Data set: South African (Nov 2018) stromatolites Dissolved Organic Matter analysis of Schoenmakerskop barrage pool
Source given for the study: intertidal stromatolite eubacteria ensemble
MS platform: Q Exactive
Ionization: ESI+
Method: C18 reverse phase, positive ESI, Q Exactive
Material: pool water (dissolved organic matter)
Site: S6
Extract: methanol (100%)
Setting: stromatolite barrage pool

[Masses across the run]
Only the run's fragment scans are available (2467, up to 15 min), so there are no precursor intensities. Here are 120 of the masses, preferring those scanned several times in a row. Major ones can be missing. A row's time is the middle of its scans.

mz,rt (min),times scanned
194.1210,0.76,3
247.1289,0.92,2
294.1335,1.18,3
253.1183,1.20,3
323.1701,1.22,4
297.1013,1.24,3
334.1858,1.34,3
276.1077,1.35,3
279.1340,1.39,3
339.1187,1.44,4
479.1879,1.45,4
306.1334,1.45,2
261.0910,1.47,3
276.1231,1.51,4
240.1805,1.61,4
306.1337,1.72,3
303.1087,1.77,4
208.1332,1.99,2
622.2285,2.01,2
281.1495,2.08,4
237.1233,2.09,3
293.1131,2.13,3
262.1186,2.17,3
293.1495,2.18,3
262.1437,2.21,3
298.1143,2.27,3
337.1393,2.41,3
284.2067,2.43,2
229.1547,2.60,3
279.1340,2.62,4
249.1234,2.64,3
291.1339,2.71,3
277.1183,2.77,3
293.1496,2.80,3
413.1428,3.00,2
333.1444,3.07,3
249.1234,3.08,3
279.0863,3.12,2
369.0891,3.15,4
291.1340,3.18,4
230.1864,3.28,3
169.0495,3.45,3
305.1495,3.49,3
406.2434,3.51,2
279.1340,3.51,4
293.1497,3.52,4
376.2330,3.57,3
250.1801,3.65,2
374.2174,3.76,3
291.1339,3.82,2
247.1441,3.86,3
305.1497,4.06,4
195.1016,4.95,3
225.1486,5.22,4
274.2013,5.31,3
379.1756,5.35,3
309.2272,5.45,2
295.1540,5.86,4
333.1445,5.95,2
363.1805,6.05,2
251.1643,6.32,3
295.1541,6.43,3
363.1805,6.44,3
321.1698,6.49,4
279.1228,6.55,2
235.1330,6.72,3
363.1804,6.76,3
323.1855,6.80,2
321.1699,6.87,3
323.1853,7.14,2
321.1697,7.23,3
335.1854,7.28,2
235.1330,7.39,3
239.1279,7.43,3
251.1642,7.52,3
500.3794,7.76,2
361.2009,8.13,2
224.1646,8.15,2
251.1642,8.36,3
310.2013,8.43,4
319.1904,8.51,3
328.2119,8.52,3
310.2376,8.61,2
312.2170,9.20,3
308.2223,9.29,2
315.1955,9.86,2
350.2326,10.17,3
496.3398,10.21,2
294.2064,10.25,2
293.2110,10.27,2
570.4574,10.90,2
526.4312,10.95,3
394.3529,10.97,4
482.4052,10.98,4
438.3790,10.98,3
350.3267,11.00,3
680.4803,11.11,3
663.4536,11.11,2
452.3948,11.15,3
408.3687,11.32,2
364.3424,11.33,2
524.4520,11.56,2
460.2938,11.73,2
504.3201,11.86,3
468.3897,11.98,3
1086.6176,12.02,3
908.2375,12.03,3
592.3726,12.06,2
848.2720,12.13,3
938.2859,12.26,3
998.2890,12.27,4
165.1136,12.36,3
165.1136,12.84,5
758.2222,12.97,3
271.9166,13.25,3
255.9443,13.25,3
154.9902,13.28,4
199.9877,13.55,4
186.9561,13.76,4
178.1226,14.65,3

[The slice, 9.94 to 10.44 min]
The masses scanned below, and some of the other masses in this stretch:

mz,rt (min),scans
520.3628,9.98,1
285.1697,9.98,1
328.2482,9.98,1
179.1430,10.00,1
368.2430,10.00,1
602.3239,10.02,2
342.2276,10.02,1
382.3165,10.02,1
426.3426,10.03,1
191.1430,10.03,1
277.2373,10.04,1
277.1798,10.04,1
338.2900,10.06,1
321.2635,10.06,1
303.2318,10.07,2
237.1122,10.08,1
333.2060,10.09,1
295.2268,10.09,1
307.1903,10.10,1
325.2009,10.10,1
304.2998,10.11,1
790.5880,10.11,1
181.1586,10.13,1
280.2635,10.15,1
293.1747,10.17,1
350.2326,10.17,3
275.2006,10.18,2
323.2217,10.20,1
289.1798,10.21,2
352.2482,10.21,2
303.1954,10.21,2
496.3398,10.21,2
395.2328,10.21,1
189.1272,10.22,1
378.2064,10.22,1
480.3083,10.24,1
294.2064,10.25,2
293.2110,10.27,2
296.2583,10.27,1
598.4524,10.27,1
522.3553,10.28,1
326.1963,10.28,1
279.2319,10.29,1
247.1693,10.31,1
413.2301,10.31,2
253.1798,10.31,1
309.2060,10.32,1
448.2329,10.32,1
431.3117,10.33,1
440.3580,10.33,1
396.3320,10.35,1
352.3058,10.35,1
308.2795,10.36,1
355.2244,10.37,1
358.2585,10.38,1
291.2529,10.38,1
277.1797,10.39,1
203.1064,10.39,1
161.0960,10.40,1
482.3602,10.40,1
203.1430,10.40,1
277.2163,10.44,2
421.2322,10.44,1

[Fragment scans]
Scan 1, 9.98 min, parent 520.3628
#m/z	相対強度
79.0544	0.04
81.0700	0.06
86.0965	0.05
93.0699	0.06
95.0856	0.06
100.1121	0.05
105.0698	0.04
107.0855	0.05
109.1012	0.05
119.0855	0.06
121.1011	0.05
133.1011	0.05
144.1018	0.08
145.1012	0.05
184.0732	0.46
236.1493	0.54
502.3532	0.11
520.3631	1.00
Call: Fragments are those of a lyso-DGTS or lyso-DGTA betaine lipid. Mass fits LDGTS 20:5, C30H49NO6, as [M+H]+.
Fragment ions: m/z 79.0544 C6H7+ | m/z 81.0700 C6H9+ | m/z 93.0699 C7H9+ | m/z 95.0856 C7H11+ | m/z 100.1121 C6H14N+ | m/z 105.0698 C8H9+ | m/z 107.0855 C8H11+ | m/z 109.1012 C8H13+ | m/z 119.0855 C9H11+ | m/z 144.1018 C7H14NO2+ | m/z 145.1012 C11H13+ | m/z 236.1493 C10H22NO5+ | m/z 502.3532 C30H48NO5+ (loss of H2O) | m/z 520.3631 C30H50NO6+ (precursor)

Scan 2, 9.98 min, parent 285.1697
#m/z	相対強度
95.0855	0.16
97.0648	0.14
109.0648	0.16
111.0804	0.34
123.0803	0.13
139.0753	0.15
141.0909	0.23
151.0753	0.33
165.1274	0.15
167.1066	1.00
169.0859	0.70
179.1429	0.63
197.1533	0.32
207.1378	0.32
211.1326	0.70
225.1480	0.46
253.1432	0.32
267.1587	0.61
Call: Ion formula C15H25O5+; adduct and structure open. Confidence 0.99.
Fragment ions: m/z 95.0855 C7H11+ (loss of C8H14O5) | m/z 97.0648 C6H9O+ (loss of C9H16O4) | m/z 109.0648 C7H9O+ (loss of C8H16O4) | m/z 111.0804 C7H11O+ (loss of C8H14O4) | m/z 139.0753 C8H11O2+ (loss of C7H14O3) | m/z 141.0909 C8H13O2+ (loss of C7H12O3) | m/z 151.0753 C9H11O2+ (loss of C6H14O3) | m/z 165.1274 C11H17O+ (loss of C4H8O4) | m/z 167.1066 C10H15O2+ (loss of C5H10O3) | m/z 169.0859 C9H13O3+ (loss of C6H12O2) | m/z 179.1429 C12H19O+ (loss of C3H6O4) | m/z 197.1533 C12H21O2+ (loss of C3H4O3) | m/z 207.1378 C13H19O2+ (loss of C2H6O3) | m/z 211.1326 C12H19O3+ (loss of C3H6O2) | m/z 225.1480 C13H21O3+ (loss of C2H4O2) | m/z 253.1432 C14H21O4+ (loss of CH4O) | m/z 267.1587 C15H23O4+ (loss of H2O)

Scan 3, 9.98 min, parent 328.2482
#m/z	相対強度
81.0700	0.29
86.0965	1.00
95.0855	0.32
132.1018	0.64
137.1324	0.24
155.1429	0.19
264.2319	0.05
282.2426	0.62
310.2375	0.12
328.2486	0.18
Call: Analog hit: 3-hydroxydecanoyl leucine | CCCCCCCC(O)CC(=O)NC(CC(C)C)C(=O)O | [M+H]+ | delta +26.0157 | +C2H2. Formula C18H33NO4, [M+H]+. Reads as C2H2 more (two carbons and a double bond). The scaffold is a hypothesis.
Fragment ions: m/z 81.0700 C6H9+ | m/z 86.0965 C5H12N+ | m/z 95.0855 C7H11+ | m/z 132.1018 C6H14NO2+ (loss of C12H20O2) | m/z 137.1324 C10H17+ (loss of C8H17NO4) | m/z 264.2319 C17H30NO+ (loss of CH2O2 + H2O) | m/z 282.2426 C17H32NO2+ (loss of CH2O2) | m/z 310.2375 C18H32NO3+ (loss of H2O) | m/z 328.2486 C18H34NO4+ (precursor)

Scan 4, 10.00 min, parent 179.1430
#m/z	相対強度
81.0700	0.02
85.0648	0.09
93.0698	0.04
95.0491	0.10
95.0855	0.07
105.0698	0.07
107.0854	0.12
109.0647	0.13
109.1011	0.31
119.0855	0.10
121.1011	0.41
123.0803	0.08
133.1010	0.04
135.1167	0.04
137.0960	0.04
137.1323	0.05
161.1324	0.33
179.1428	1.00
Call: Ion formula C12H19O+; adduct and structure open. Confidence 1.00.
Fragment ions: m/z 81.0700 C6H9+ (loss of C6H10O) | m/z 85.0648 C5H9O+ (loss of C7H10) | m/z 93.0698 C7H9+ (loss of C5H10O) | m/z 95.0491 C6H7O+ (loss of C6H12) | m/z 95.0855 C7H11+ (loss of C5H8O) | m/z 105.0698 C8H9+ (loss of C4H10O) | m/z 107.0854 C8H11+ (loss of C4H8O) | m/z 109.0647 C7H9O+ (loss of C5H10) | m/z 109.1011 C8H13+ (loss of C4H6O) | m/z 119.0855 C9H11+ (loss of C3H8O) | m/z 135.1167 C10H15+ (loss of C2H4O) | m/z 137.0960 C9H13O+ (loss of C3H6) | m/z 137.1323 C10H17+ (loss of C2H2O) | m/z 161.1324 C12H17+ (loss of H2O) | m/z 179.1428 C12H19O+ (precursor)

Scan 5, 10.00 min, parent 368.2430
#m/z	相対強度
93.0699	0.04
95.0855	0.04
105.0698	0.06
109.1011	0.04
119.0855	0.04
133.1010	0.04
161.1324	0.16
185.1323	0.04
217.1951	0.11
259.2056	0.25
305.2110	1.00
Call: Ion formula C20H34NO5+; adduct and structure open. Confidence 1.00.
Fragment ions: m/z 93.0699 C7H9+ | m/z 95.0855 C7H11+ | m/z 105.0698 C8H9+ | m/z 109.1011 C8H13+ | m/z 119.0855 C9H11+ | m/z 161.1324 C12H17+ | m/z 185.1323 C14H17+ | m/z 217.1951 C16H25+ (loss of C4H9NO5) | m/z 259.2056 C18H27O+ (loss of C2H7NO4) | m/z 305.2110 C19H29O3+ (loss of CH5NO2)

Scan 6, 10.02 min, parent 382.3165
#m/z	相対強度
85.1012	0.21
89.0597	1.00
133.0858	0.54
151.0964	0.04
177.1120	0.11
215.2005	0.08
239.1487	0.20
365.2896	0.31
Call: Ion C19H44NO6+, likely [M+NH4]+ of C19H40O6; structure open. Confidence 1.00.
Fragment ions: m/z 85.1012 C6H13+ | m/z 89.0597 C4H9O2+ | m/z 151.0964 C6H15O4+ | m/z 177.1120 C8H17O4+ | m/z 239.1487 C10H23O6+ (loss of C9H21N) | m/z 365.2896 C19H41O6+ (loss of NH3)

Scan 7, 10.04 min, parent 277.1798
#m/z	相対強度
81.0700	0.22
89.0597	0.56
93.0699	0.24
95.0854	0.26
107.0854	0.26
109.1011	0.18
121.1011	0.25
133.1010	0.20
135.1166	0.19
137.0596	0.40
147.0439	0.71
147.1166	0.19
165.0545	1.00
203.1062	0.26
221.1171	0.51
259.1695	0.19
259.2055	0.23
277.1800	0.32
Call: Ion formula C17H25O3+; adduct and structure open. Confidence 1.00.
Fragment ions: m/z 81.0700 C6H9+ (loss of C11H16O3) | m/z 93.0699 C7H9+ (loss of C10H16O3) | m/z 95.0854 C7H11+ (loss of C10H14O3) | m/z 107.0854 C8H11+ (loss of C9H14O3) | m/z 109.1011 C8H13+ (loss of C9H12O3) | m/z 135.1166 C10H15+ (loss of C7H10O3) | m/z 137.0596 C8H9O2+ (loss of C9H16O) | m/z 147.0439 C9H7O2+ (loss of C8H18O) | m/z 147.1166 C11H15+ (loss of C6H10O3) | m/z 165.0545 C9H9O3+ (loss of C8H16) | m/z 203.1062 C13H15O2+ (loss of C4H10O) | m/z 221.1171 C13H17O3+ (loss of C4H8) | m/z 259.1695 C17H23O2+ (loss of H2O) | m/z 277.1800 C17H25O3+ (precursor)

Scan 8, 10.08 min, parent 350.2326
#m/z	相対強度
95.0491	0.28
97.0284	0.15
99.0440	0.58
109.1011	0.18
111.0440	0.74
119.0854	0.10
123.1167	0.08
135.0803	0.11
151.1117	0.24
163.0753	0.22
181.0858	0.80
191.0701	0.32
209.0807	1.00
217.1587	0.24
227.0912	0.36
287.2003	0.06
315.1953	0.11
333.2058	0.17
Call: Ion C20H32NO4+, likely [M+NH4]+ of C20H28O4; structure open. Confidence 0.99.
Fragment ions: m/z 95.0491 C6H7O+ | m/z 97.0284 C5H5O2+ | m/z 99.0440 C5H7O2+ | m/z 109.1011 C8H13+ | m/z 111.0440 C6H7O2+ | m/z 119.0854 C9H11+ | m/z 123.1167 C9H15+ | m/z 151.1117 C10H15O+ (loss of C10H17NO3) | m/z 163.0753 C10H11O2+ (loss of C10H21NO2) | m/z 181.0858 C10H13O3+ (loss of C10H19NO) | m/z 191.0701 C11H11O3+ (loss of C9H21NO) | m/z 209.0807 C11H13O4+ (loss of C9H19N) | m/z 217.1587 C15H21O+ (loss of C5H11NO3) | m/z 287.2003 C19H27O2+ (loss of CH5NO2) | m/z 315.1953 C20H27O3+ (loss of H2O + NH3) | m/z 333.2058 C20H29O4+ (loss of NH3)

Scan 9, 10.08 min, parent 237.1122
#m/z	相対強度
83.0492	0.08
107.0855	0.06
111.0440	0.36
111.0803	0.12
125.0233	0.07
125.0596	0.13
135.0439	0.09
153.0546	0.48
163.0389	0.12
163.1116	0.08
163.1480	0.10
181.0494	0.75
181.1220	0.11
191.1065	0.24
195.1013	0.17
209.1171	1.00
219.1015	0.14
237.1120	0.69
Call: Ion formula C13H17O4+; adduct and structure open. Confidence 0.99.
Fragment ions: m/z 83.0492 C5H7O+ (loss of C8H10O3) | m/z 107.0855 C8H11+ (loss of C5H6O4) | m/z 111.0440 C6H7O2+ (loss of C7H10O2) | m/z 111.0803 C7H11O+ (loss of C6H6O3) | m/z 125.0233 C6H5O3+ (loss of C7H12O) | m/z 125.0596 C7H9O2+ (loss of C6H8O2) | m/z 135.0439 C8H7O2+ (loss of C5H10O2) | m/z 153.0546 C8H9O3+ (loss of C5H8O) | m/z 163.0389 C9H7O3+ (loss of C4H10O) | m/z 163.1116 C11H15O+ (loss of C2H2O3) | m/z 181.0494 C9H9O4+ (loss of C4H8) | m/z 181.1220 C11H17O2+ (loss of C2O2) | m/z 191.1065 C12H15O2+ (loss of CH2O2) | m/z 195.1013 C11H15O3+ (loss of C2H2O) | m/z 209.1171 C12H17O3+ (loss of CO) | m/z 219.1015 C13H15O3+ (loss of H2O) | m/z 237.1120 C13H17O4+ (precursor)

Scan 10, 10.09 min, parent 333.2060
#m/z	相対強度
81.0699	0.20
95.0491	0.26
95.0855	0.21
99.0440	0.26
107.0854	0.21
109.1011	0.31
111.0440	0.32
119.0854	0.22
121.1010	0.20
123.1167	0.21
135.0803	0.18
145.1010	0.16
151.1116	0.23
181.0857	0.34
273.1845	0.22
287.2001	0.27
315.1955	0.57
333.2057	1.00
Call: Ion formula C20H29O4+; adduct and structure open. Confidence 0.99.
Fragment ions: m/z 81.0699 C6H9+ | m/z 95.0491 C6H7O+ | m/z 95.0855 C7H11+ | m/z 99.0440 C5H7O2+ | m/z 107.0854 C8H11+ | m/z 109.1011 C8H13+ | m/z 111.0440 C6H7O2+ | m/z 119.0854 C9H11+ | m/z 123.1167 C9H15+ | m/z 145.1010 C11H13+ (loss of C9H16O4) | m/z 151.1116 C10H15O+ (loss of C10H14O3) | m/z 181.0857 C10H13O3+ (loss of C10H16O) | m/z 273.1845 C18H25O2+ (loss of C2H4O2) | m/z 287.2001 C19H27O2+ (loss of CH2O2) | m/z 315.1955 C20H27O3+ (loss of H2O) | m/z 333.2057 C20H29O4+ (precursor)

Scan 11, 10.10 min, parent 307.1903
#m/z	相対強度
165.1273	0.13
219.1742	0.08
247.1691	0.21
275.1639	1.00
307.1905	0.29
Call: Ion formula C18H27O4+; adduct and structure open. Confidence 0.99.
Fragment ions: m/z 165.1273 C11H17O+ (loss of C7H10O3) | m/z 219.1742 C15H23O+ (loss of C3H4O3) | m/z 247.1691 C16H23O2+ (loss of C2H4O2) | m/z 275.1639 C17H23O3+ (loss of CH4O) | m/z 307.1905 C18H27O4+ (precursor)

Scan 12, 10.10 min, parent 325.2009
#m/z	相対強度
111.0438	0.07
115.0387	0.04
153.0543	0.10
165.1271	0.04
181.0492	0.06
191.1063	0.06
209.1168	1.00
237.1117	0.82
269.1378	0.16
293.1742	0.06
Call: Tentative composition C18H29O5+. Confidence 0.84.
Fragment ions: m/z 111.0438 C6H7O2+ | m/z 115.0387 C5H7O3+ | m/z 153.0543 C8H9O3+ (loss of C10H20O2) | m/z 165.1271 C11H17O+ (loss of C7H12O4) | m/z 181.0492 C9H9O4+ (loss of C9H20O) | m/z 191.1063 C12H15O2+ (loss of C6H14O3) | m/z 209.1168 C12H17O3+ (loss of C6H12O2) | m/z 237.1117 C13H17O4+ (loss of C5H12O) | m/z 269.1378 C14H21O5+ (loss of C4H8) | m/z 293.1742 C17H25O4+ (loss of CH4O)

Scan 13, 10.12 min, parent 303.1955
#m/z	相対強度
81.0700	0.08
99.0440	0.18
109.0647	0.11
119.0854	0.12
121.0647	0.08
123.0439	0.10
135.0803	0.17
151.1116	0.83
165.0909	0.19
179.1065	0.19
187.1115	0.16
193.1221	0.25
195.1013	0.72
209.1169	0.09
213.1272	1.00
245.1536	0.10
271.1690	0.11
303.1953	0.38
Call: Ion formula C19H27O3+; adduct and structure open. Confidence 0.99.
Fragment ions: m/z 81.0700 C6H9+ | m/z 99.0440 C5H7O2+ | m/z 109.0647 C7H9O+ (loss of C12H18O2) | m/z 119.0854 C9H11+ (loss of C10H16O3) | m/z 121.0647 C8H9O+ (loss of C11H18O2) | m/z 123.0439 C7H7O2+ (loss of C12H20O) | m/z 151.1116 C10H15O+ (loss of C9H12O2) | m/z 165.0909 C10H13O2+ (loss of C9H14O) | m/z 179.1065 C11H15O2+ (loss of C8H12O) | m/z 187.1115 C13H15O+ (loss of C6H12O2) | m/z 193.1221 C12H17O2+ (loss of C7H10O) | m/z 195.1013 C11H15O3+ (loss of C8H12) | m/z 209.1169 C12H17O3+ (loss of C7H10) | m/z 213.1272 C15H17O+ (loss of C4H10O2) | m/z 245.1536 C16H21O2+ (loss of C3H6O) | m/z 271.1690 C18H23O2+ (loss of CH4O) | m/z 303.1953 C19H27O3+ (precursor)

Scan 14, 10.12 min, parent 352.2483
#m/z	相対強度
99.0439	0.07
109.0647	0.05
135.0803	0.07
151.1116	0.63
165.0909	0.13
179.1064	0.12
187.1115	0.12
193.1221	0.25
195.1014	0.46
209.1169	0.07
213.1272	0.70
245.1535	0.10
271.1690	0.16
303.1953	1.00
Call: Ion C20H34NO4+, likely [M+NH4]+ of C20H30O4; structure open. Confidence 0.95.
Fragment ions: m/z 99.0439 C5H7O2+ | m/z 109.0647 C7H9O+ | m/z 151.1116 C10H15O+ | m/z 165.0909 C10H13O2+ (loss of C10H21NO2) | m/z 179.1064 C11H15O2+ (loss of C9H19NO2) | m/z 187.1115 C13H15O+ | m/z 193.1221 C12H17O2+ (loss of C8H17NO2) | m/z 195.1014 C11H15O3+ (loss of C9H19NO) | m/z 209.1169 C12H17O3+ (loss of C8H17NO) | m/z 271.1690 C18H23O2+ | m/z 303.1953 C19H27O3+

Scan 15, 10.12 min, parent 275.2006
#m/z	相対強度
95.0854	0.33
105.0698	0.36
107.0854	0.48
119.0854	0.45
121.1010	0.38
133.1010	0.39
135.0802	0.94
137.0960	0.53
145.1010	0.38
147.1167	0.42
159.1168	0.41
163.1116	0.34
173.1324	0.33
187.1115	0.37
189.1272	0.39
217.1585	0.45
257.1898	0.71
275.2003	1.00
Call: Ion formula C18H27O2+; adduct and structure open. Confidence 1.00. Likely class: Prenol lipids.
Fragment ions: m/z 95.0854 C7H11+ (loss of C11H16O2) | m/z 105.0698 C8H9+ (loss of C10H18O2) | m/z 107.0854 C8H11+ (loss of C10H16O2) | m/z 119.0854 C9H11+ (loss of C9H16O2) | m/z 137.0960 C9H13O+ (loss of C9H14O) | m/z 145.1010 C11H13+ (loss of C7H14O2) | m/z 147.1167 C11H15+ (loss of C7H12O2) | m/z 159.1168 C12H15+ (loss of C6H12O2) | m/z 163.1116 C11H15O+ (loss of C7H12O) | m/z 173.1324 C13H17+ (loss of C5H10O2) | m/z 187.1115 C13H15O+ (loss of C5H12O) | m/z 189.1272 C13H17O+ (loss of C5H10O) | m/z 217.1585 C15H21O+ (loss of C3H6O) | m/z 257.1898 C18H25O+ (loss of H2O) | m/z 275.2003 C18H27O2+ (precursor)

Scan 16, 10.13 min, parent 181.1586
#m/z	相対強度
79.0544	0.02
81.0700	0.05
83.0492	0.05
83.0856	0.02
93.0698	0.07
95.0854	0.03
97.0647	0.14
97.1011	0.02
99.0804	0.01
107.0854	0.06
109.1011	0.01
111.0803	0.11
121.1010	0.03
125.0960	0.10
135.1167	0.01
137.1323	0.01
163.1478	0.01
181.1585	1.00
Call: Ion formula C12H21O+; adduct and structure open. Confidence 1.00.
Fragment ions: m/z 79.0544 C6H7+ (loss of C6H14O) | m/z 81.0700 C6H9+ (loss of C6H12O) | m/z 83.0492 C5H7O+ (loss of C7H14) | m/z 83.0856 C6H11+ (loss of C6H10O) | m/z 93.0698 C7H9+ (loss of C5H12O) | m/z 95.0854 C7H11+ (loss of C5H10O) | m/z 97.0647 C6H9O+ (loss of C6H12) | m/z 97.1011 C7H13+ (loss of C5H8O) | m/z 99.0804 C6H11O+ (loss of C6H10) | m/z 107.0854 C8H11+ (loss of C4H10O) | m/z 109.1011 C8H13+ (loss of C4H8O) | m/z 111.0803 C7H11O+ (loss of C5H10) | m/z 125.0960 C8H13O+ (loss of C4H8) | m/z 135.1167 C10H15+ (loss of C2H6O) | m/z 137.1323 C10H17+ (loss of C2H4O) | m/z 163.1478 C12H19+ (loss of H2O) | m/z 181.1585 C12H21O+ (precursor)

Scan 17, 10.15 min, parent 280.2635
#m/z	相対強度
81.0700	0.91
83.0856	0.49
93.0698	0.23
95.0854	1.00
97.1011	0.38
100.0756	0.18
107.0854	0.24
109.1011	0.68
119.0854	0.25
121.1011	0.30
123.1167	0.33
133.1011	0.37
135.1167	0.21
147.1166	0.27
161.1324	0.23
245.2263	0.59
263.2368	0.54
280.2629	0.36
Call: Ion formula C18H34NO+; adduct and structure open. Confidence 0.99.
Fragment ions: m/z 81.0700 C6H9+ (loss of C12H25NO) | m/z 83.0856 C6H11+ (loss of C12H23NO) | m/z 93.0698 C7H9+ (loss of C11H25NO) | m/z 95.0854 C7H11+ (loss of C11H23NO) | m/z 97.1011 C7H13+ (loss of C11H21NO) | m/z 100.0756 C5H10NO+ (loss of C13H24) | m/z 107.0854 C8H11+ (loss of C10H23NO) | m/z 109.1011 C8H13+ (loss of C10H21NO) | m/z 119.0854 C9H11+ | m/z 123.1167 C9H15+ (loss of C9H19NO) | m/z 135.1167 C10H15+ (loss of C8H19NO) | m/z 147.1166 C11H15+ | m/z 245.2263 C18H29+ (loss of H2O + NH3) | m/z 263.2368 C18H31O+ (loss of NH3) | m/z 280.2629 C18H34NO+ (precursor)

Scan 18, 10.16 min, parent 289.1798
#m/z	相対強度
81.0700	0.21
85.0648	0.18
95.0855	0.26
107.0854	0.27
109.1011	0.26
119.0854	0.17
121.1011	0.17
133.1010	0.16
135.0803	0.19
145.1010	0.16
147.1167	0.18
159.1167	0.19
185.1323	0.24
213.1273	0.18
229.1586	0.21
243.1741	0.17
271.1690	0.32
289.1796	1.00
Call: Ion formula C18H25O3+; adduct and structure open. Confidence 0.99.
Fragment ions: m/z 81.0700 C6H9+ | m/z 85.0648 C5H9O+ | m/z 95.0855 C7H11+ (loss of C11H14O3) | m/z 107.0854 C8H11+ (loss of C10H14O3) | m/z 109.1011 C8H13+ (loss of C10H12O3) | m/z 119.0854 C9H11+ (loss of C9H14O3) | m/z 145.1010 C11H13+ (loss of C7H12O3) | m/z 147.1167 C11H15+ (loss of C7H10O3) | m/z 159.1167 C12H15+ (loss of C6H10O3) | m/z 185.1323 C14H17+ (loss of C4H8O3) | m/z 213.1273 C15H17O+ (loss of C3H8O2) | m/z 229.1586 C16H21O+ (loss of C2H4O2) | m/z 243.1741 C17H23O+ (loss of CH2O2) | m/z 271.1690 C18H23O2+ (loss of H2O) | m/z 289.1796 C18H25O3+ (precursor)

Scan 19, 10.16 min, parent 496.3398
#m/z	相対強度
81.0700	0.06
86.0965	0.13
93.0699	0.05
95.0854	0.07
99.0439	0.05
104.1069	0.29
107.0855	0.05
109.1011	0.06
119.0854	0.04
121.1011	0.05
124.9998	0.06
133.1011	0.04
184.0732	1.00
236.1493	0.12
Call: lysophosphatidylcholine; LPC 16:0; C24H50NO7P; [M+H]+. Branching and the place of the chain on the backbone are not determined.
Fragment ions: m/z 81.0700 C6H9+ | m/z 86.0965 C5H12N+ | m/z 93.0699 C7H9+ | m/z 95.0854 C7H11+ | m/z 99.0439 C5H7O2+ | m/z 104.1069 C5H14NO+ | m/z 107.0855 C8H11+ | m/z 109.1011 C8H13+ | m/z 119.0854 C9H11+ | m/z 124.9998 C2H6O4P+ | m/z 184.0732 C5H15NO4P+

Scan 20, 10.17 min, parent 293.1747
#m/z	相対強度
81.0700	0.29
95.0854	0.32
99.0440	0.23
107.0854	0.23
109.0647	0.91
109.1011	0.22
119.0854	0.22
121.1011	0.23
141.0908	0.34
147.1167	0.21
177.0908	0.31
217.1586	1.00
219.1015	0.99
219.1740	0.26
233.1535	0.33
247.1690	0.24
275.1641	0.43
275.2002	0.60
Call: Ion formula C17H25O4+; adduct and structure open. Confidence 0.98.
Fragment ions: m/z 81.0700 C6H9+ | m/z 95.0854 C7H11+ (loss of C10H14O4) | m/z 99.0440 C5H7O2+ (loss of C12H18O2) | m/z 107.0854 C8H11+ (loss of C9H14O4) | m/z 109.0647 C7H9O+ (loss of C10H16O3) | m/z 109.1011 C8H13+ (loss of C9H12O4) | m/z 119.0854 C9H11+ (loss of C8H14O4) | m/z 141.0908 C8H13O2+ (loss of C9H12O2) | m/z 147.1167 C11H15+ (loss of C6H10O4) | m/z 177.0908 C11H13O2+ (loss of C6H12O2) | m/z 217.1586 C15H21O+ (loss of C2H4O3) | m/z 219.1015 C13H15O3+ (loss of C4H10O) | m/z 219.1740 C15H23O+ (loss of C2H2O3) | m/z 233.1535 C15H21O2+ (loss of C2H4O2) | m/z 247.1690 C16H23O2+ (loss of CH2O2) | m/z 275.1641 C17H23O3+ (loss of H2O)

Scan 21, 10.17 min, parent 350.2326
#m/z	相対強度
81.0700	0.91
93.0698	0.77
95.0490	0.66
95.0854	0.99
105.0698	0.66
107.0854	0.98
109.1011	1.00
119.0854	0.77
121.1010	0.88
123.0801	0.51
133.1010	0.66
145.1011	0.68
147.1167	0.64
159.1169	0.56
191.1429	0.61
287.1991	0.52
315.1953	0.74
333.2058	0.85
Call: Ion C20H32NO4+, likely [M+NH4]+ of C20H28O4; structure open. Confidence 0.99. Likely class: Prenol lipids.
Fragment ions: m/z 81.0700 C6H9+ | m/z 93.0698 C7H9+ | m/z 95.0490 C6H7O+ | m/z 95.0854 C7H11+ | m/z 105.0698 C8H9+ | m/z 107.0854 C8H11+ | m/z 109.1011 C8H13+ | m/z 119.0854 C9H11+ | m/z 145.1011 C11H13+ | m/z 147.1167 C11H15+ | m/z 159.1169 C12H15+ (loss of C8H17NO4) | m/z 191.1429 C13H19O+ (loss of C7H13NO3) | m/z 315.1953 C20H27O3+ (loss of H2O + NH3) | m/z 333.2058 C20H29O4+ (loss of NH3)

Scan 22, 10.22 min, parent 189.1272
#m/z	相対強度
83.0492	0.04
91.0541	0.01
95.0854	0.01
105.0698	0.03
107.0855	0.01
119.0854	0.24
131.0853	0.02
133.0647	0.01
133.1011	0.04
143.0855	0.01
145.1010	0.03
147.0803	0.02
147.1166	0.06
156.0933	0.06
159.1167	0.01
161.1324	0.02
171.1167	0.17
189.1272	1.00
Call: Ion formula C13H17O+; adduct and structure open. Confidence 1.00.
Fragment ions: m/z 83.0492 C5H7O+ (loss of C8H10) | m/z 91.0541 C7H7+ (loss of C6H10O) | m/z 95.0854 C7H11+ (loss of C6H6O) | m/z 105.0698 C8H9+ (loss of C5H8O) | m/z 107.0855 C8H11+ (loss of C5H6O) | m/z 119.0854 C9H11+ (loss of C4H6O) | m/z 131.0853 C10H11+ (loss of C3H6O) | m/z 133.0647 C9H9O+ (loss of C4H8) | m/z 143.0855 C11H11+ (loss of C2H6O) | m/z 145.1010 C11H13+ (loss of C2H4O) | m/z 147.0803 C10H11O+ (loss of C3H6) | m/z 147.1166 C11H15+ (loss of C2H2O) | m/z 156.0933 C12H12+• | m/z 159.1167 C12H15+ (loss of CH2O) | m/z 161.1324 C12H17+ (loss of CO) | m/z 171.1167 C13H15+ (loss of H2O) | m/z 189.1272 C13H17O+ (precursor)

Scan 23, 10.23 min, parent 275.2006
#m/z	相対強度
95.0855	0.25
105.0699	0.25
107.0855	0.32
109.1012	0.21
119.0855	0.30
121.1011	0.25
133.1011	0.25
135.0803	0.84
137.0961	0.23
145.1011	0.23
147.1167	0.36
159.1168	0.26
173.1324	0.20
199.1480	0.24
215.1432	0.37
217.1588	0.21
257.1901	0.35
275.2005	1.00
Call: Ion formula C18H27O2+; adduct and structure open. Confidence 1.00.
Fragment ions: m/z 95.0855 C7H11+ (loss of C11H16O2) | m/z 105.0699 C8H9+ (loss of C10H18O2) | m/z 107.0855 C8H11+ (loss of C10H16O2) | m/z 109.1012 C8H13+ (loss of C10H14O2) | m/z 119.0855 C9H11+ (loss of C9H16O2) | m/z 137.0961 C9H13O+ (loss of C9H14O) | m/z 145.1011 C11H13+ (loss of C7H14O2) | m/z 147.1167 C11H15+ (loss of C7H12O2) | m/z 159.1168 C12H15+ (loss of C6H12O2) | m/z 173.1324 C13H17+ (loss of C5H10O2) | m/z 199.1480 C15H19+ (loss of C3H8O2) | m/z 215.1432 C15H19O+ (loss of C3H8O) | m/z 217.1588 C15H21O+ (loss of C3H6O) | m/z 257.1901 C18H25O+ (loss of H2O) | m/z 275.2005 C18H27O2+ (precursor)

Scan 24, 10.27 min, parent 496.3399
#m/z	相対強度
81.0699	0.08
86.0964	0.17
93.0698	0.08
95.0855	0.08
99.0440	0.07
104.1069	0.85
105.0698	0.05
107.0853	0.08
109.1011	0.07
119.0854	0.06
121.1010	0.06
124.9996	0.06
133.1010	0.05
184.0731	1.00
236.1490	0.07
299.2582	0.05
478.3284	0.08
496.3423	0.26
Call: Fragments are those of a lysophosphatidylcholine. Mass fits LPC 16:0, C24H50NO7P, as [M+H]+.
Fragment ions: m/z 81.0699 C6H9+ | m/z 86.0964 C5H12N+ | m/z 93.0698 C7H9+ | m/z 95.0855 C7H11+ | m/z 99.0440 C5H7O2+ | m/z 104.1069 C5H14NO+ | m/z 105.0698 C8H9+ | m/z 107.0853 C8H11+ | m/z 109.1011 C8H13+ | m/z 119.0854 C9H11+ | m/z 124.9996 C2H6O4P+ | m/z 184.0731 C5H15NO4P+ | m/z 299.2582 C18H35O3+ (loss of C6H16NO4P) | m/z 478.3284 C24H49NO6P+ (loss of H2O) | m/z 496.3423 C24H51NO7P+ (precursor)

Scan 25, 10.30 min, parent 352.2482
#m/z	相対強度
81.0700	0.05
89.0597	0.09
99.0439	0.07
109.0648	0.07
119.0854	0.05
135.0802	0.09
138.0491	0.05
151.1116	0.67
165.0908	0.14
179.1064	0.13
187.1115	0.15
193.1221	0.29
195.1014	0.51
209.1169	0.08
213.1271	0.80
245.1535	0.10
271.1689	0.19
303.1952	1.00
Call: Ion C20H34NO4+, likely [M+NH4]+ of C20H30O4; structure open. Confidence 0.95.
Fragment ions: m/z 81.0700 C6H9+ | m/z 99.0439 C5H7O2+ | m/z 109.0648 C7H9O+ | m/z 119.0854 C9H11+ | m/z 151.1116 C10H15O+ | m/z 165.0908 C10H13O2+ (loss of C10H21NO2) | m/z 179.1064 C11H15O2+ (loss of C9H19NO2) | m/z 187.1115 C13H15O+ | m/z 193.1221 C12H17O2+ (loss of C8H17NO2) | m/z 195.1014 C11H15O3+ (loss of C9H19NO) | m/z 209.1169 C12H17O3+ (loss of C8H17NO) | m/z 271.1689 C18H23O2+ | m/z 303.1952 C19H27O3+

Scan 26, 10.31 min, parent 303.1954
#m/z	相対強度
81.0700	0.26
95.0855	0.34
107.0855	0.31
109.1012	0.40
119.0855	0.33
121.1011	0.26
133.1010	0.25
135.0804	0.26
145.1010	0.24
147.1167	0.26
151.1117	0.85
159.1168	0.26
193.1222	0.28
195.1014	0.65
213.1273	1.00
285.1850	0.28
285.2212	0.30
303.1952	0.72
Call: Ion formula C19H27O3+; adduct and structure open. Confidence 0.99.
Fragment ions: m/z 81.0700 C6H9+ | m/z 95.0855 C7H11+ | m/z 107.0855 C8H11+ (loss of C11H16O3) | m/z 109.1012 C8H13+ (loss of C11H14O3) | m/z 119.0855 C9H11+ (loss of C10H16O3) | m/z 145.1010 C11H13+ (loss of C8H14O3) | m/z 147.1167 C11H15+ (loss of C8H12O3) | m/z 151.1117 C10H15O+ (loss of C9H12O2) | m/z 159.1168 C12H15+ (loss of C7H12O3) | m/z 193.1222 C12H17O2+ (loss of C7H10O) | m/z 195.1014 C11H15O3+ (loss of C8H12) | m/z 213.1273 C15H17O+ (loss of C4H10O2) | m/z 285.1850 C19H25O2+ (loss of H2O) | m/z 303.1952 C19H27O3+ (precursor)

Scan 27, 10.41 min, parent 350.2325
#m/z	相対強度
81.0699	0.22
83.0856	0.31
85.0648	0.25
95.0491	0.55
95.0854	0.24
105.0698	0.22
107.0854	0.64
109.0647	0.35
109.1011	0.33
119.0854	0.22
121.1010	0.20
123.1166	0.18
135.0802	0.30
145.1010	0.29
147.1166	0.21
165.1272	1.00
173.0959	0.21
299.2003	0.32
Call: Ion formula C20H32NO4+; adduct and structure open. Confidence 1.00.
Fragment ions: m/z 81.0699 C6H9+ | m/z 83.0856 C6H11+ | m/z 85.0648 C5H9O+ | m/z 95.0491 C6H7O+ | m/z 95.0854 C7H11+ | m/z 105.0698 C8H9+ | m/z 107.0854 C8H11+ | m/z 109.0647 C7H9O+ | m/z 109.1011 C8H13+ | m/z 119.0854 C9H11+ | m/z 123.1166 C9H15+ | m/z 145.1010 C11H13+ | m/z 147.1166 C11H15+ | m/z 165.1272 C11H17O+ (loss of C9H15NO3) | m/z 173.0959 C12H13O+ (loss of C8H19NO3)

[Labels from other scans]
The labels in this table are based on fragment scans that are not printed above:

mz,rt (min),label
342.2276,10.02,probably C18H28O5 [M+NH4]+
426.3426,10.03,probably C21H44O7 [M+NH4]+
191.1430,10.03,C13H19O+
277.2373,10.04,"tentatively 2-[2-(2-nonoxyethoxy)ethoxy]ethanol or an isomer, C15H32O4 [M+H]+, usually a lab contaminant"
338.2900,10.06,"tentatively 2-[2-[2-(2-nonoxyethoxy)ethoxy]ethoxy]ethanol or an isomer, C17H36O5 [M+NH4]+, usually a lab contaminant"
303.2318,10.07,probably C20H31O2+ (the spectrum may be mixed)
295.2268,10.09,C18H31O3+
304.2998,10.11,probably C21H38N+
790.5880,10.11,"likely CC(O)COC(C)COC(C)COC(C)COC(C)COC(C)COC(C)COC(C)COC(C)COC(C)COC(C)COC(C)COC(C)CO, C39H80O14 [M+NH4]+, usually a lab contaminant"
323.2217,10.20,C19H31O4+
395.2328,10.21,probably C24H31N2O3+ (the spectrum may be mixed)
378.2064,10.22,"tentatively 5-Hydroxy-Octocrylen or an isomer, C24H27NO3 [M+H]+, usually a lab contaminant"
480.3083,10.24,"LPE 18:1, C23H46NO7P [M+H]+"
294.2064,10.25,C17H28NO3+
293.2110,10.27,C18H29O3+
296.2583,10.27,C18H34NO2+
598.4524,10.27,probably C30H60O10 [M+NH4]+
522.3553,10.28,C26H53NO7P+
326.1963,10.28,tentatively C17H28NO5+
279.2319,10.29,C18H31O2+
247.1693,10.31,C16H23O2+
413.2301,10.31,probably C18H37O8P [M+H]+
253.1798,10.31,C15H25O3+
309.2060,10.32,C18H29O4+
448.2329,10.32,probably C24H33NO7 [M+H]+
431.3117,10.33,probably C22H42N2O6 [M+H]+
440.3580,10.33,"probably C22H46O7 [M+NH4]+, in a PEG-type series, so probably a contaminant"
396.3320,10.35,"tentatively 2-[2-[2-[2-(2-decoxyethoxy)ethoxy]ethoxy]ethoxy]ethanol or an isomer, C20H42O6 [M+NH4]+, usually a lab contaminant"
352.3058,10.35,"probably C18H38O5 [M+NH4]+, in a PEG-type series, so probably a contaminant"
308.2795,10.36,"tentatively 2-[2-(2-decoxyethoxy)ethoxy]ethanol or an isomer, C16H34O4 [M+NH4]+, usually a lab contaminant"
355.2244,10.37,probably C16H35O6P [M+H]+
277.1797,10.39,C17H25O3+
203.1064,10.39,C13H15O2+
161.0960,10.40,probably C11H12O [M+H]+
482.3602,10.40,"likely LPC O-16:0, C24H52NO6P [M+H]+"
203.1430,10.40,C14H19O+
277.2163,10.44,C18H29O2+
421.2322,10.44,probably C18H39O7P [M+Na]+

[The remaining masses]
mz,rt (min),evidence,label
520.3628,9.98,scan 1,"LDGTS 20:5, C30H49NO6 [M+H]+"
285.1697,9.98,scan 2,C15H25O5+
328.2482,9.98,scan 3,probably C18H33NO4 [M+H]+
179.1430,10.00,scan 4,C12H19O+
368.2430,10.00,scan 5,C20H34NO5+
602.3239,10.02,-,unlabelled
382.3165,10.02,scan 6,probably C19H40O6 [M+NH4]+
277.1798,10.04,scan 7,C17H25O3+
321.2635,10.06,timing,"probably [M+H]+ of the molecule that gives 338.2900 (C17H36O5), usually a lab contaminant"
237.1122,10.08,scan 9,C13H17O4+
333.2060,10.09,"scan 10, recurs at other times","C20H29O4+ (perhaps background, or a peak's tail)"
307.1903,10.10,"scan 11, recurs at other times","C18H27O4+ (perhaps background, or a peak's tail)"
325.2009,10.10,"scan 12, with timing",probably [M+H]+ of the molecule that gives 342.2276 (C18H28O5)
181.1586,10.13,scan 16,C12H21O+
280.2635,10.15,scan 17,C18H34NO+
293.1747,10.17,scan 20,C17H25O4+
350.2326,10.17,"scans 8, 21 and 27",probably C20H28O4 [M+NH4]+
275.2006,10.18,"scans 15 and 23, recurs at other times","C18H27O2+ (perhaps background, or a peak's tail)"
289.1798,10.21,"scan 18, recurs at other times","C18H25O3+ (perhaps background, or a peak's tail)"
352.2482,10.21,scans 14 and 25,probably C20H30O4 [M+NH4]+
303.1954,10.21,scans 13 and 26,C19H27O3+
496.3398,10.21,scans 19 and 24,"LPC 16:0, C24H50NO7P [M+H]+"
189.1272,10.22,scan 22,C13H17O+
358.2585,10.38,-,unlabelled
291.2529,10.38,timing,"probably [M+H]+ of the molecule that gives 308.2795 (tentatively 2-[2-(2-decoxyethoxy)ethoxy]ethanol or an isomer), usually a lab contaminant"

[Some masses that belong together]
- At 10.02 min, 2 masses probably come from one molecule, C18H28O5: 342.2276 [M+NH4]+ and 325.2009 [M+H]+.
- At 10.06 min, 2 masses probably come from one molecule, tentatively 2-[2-[2-(2-nonoxyethoxy)ethoxy]ethoxy]ethanol or an isomer (C17H36O5), usually a lab contaminant: 338.2900 [M+NH4]+ and 321.2635 [M+H]+.
- At 10.36 min, 2 masses probably come from one molecule, tentatively 2-[2-(2-decoxyethoxy)ethoxy]ethanol or an isomer (C16H34O4), usually a lab contaminant: 308.2795 [M+NH4]+ and 291.2529 [M+H]+.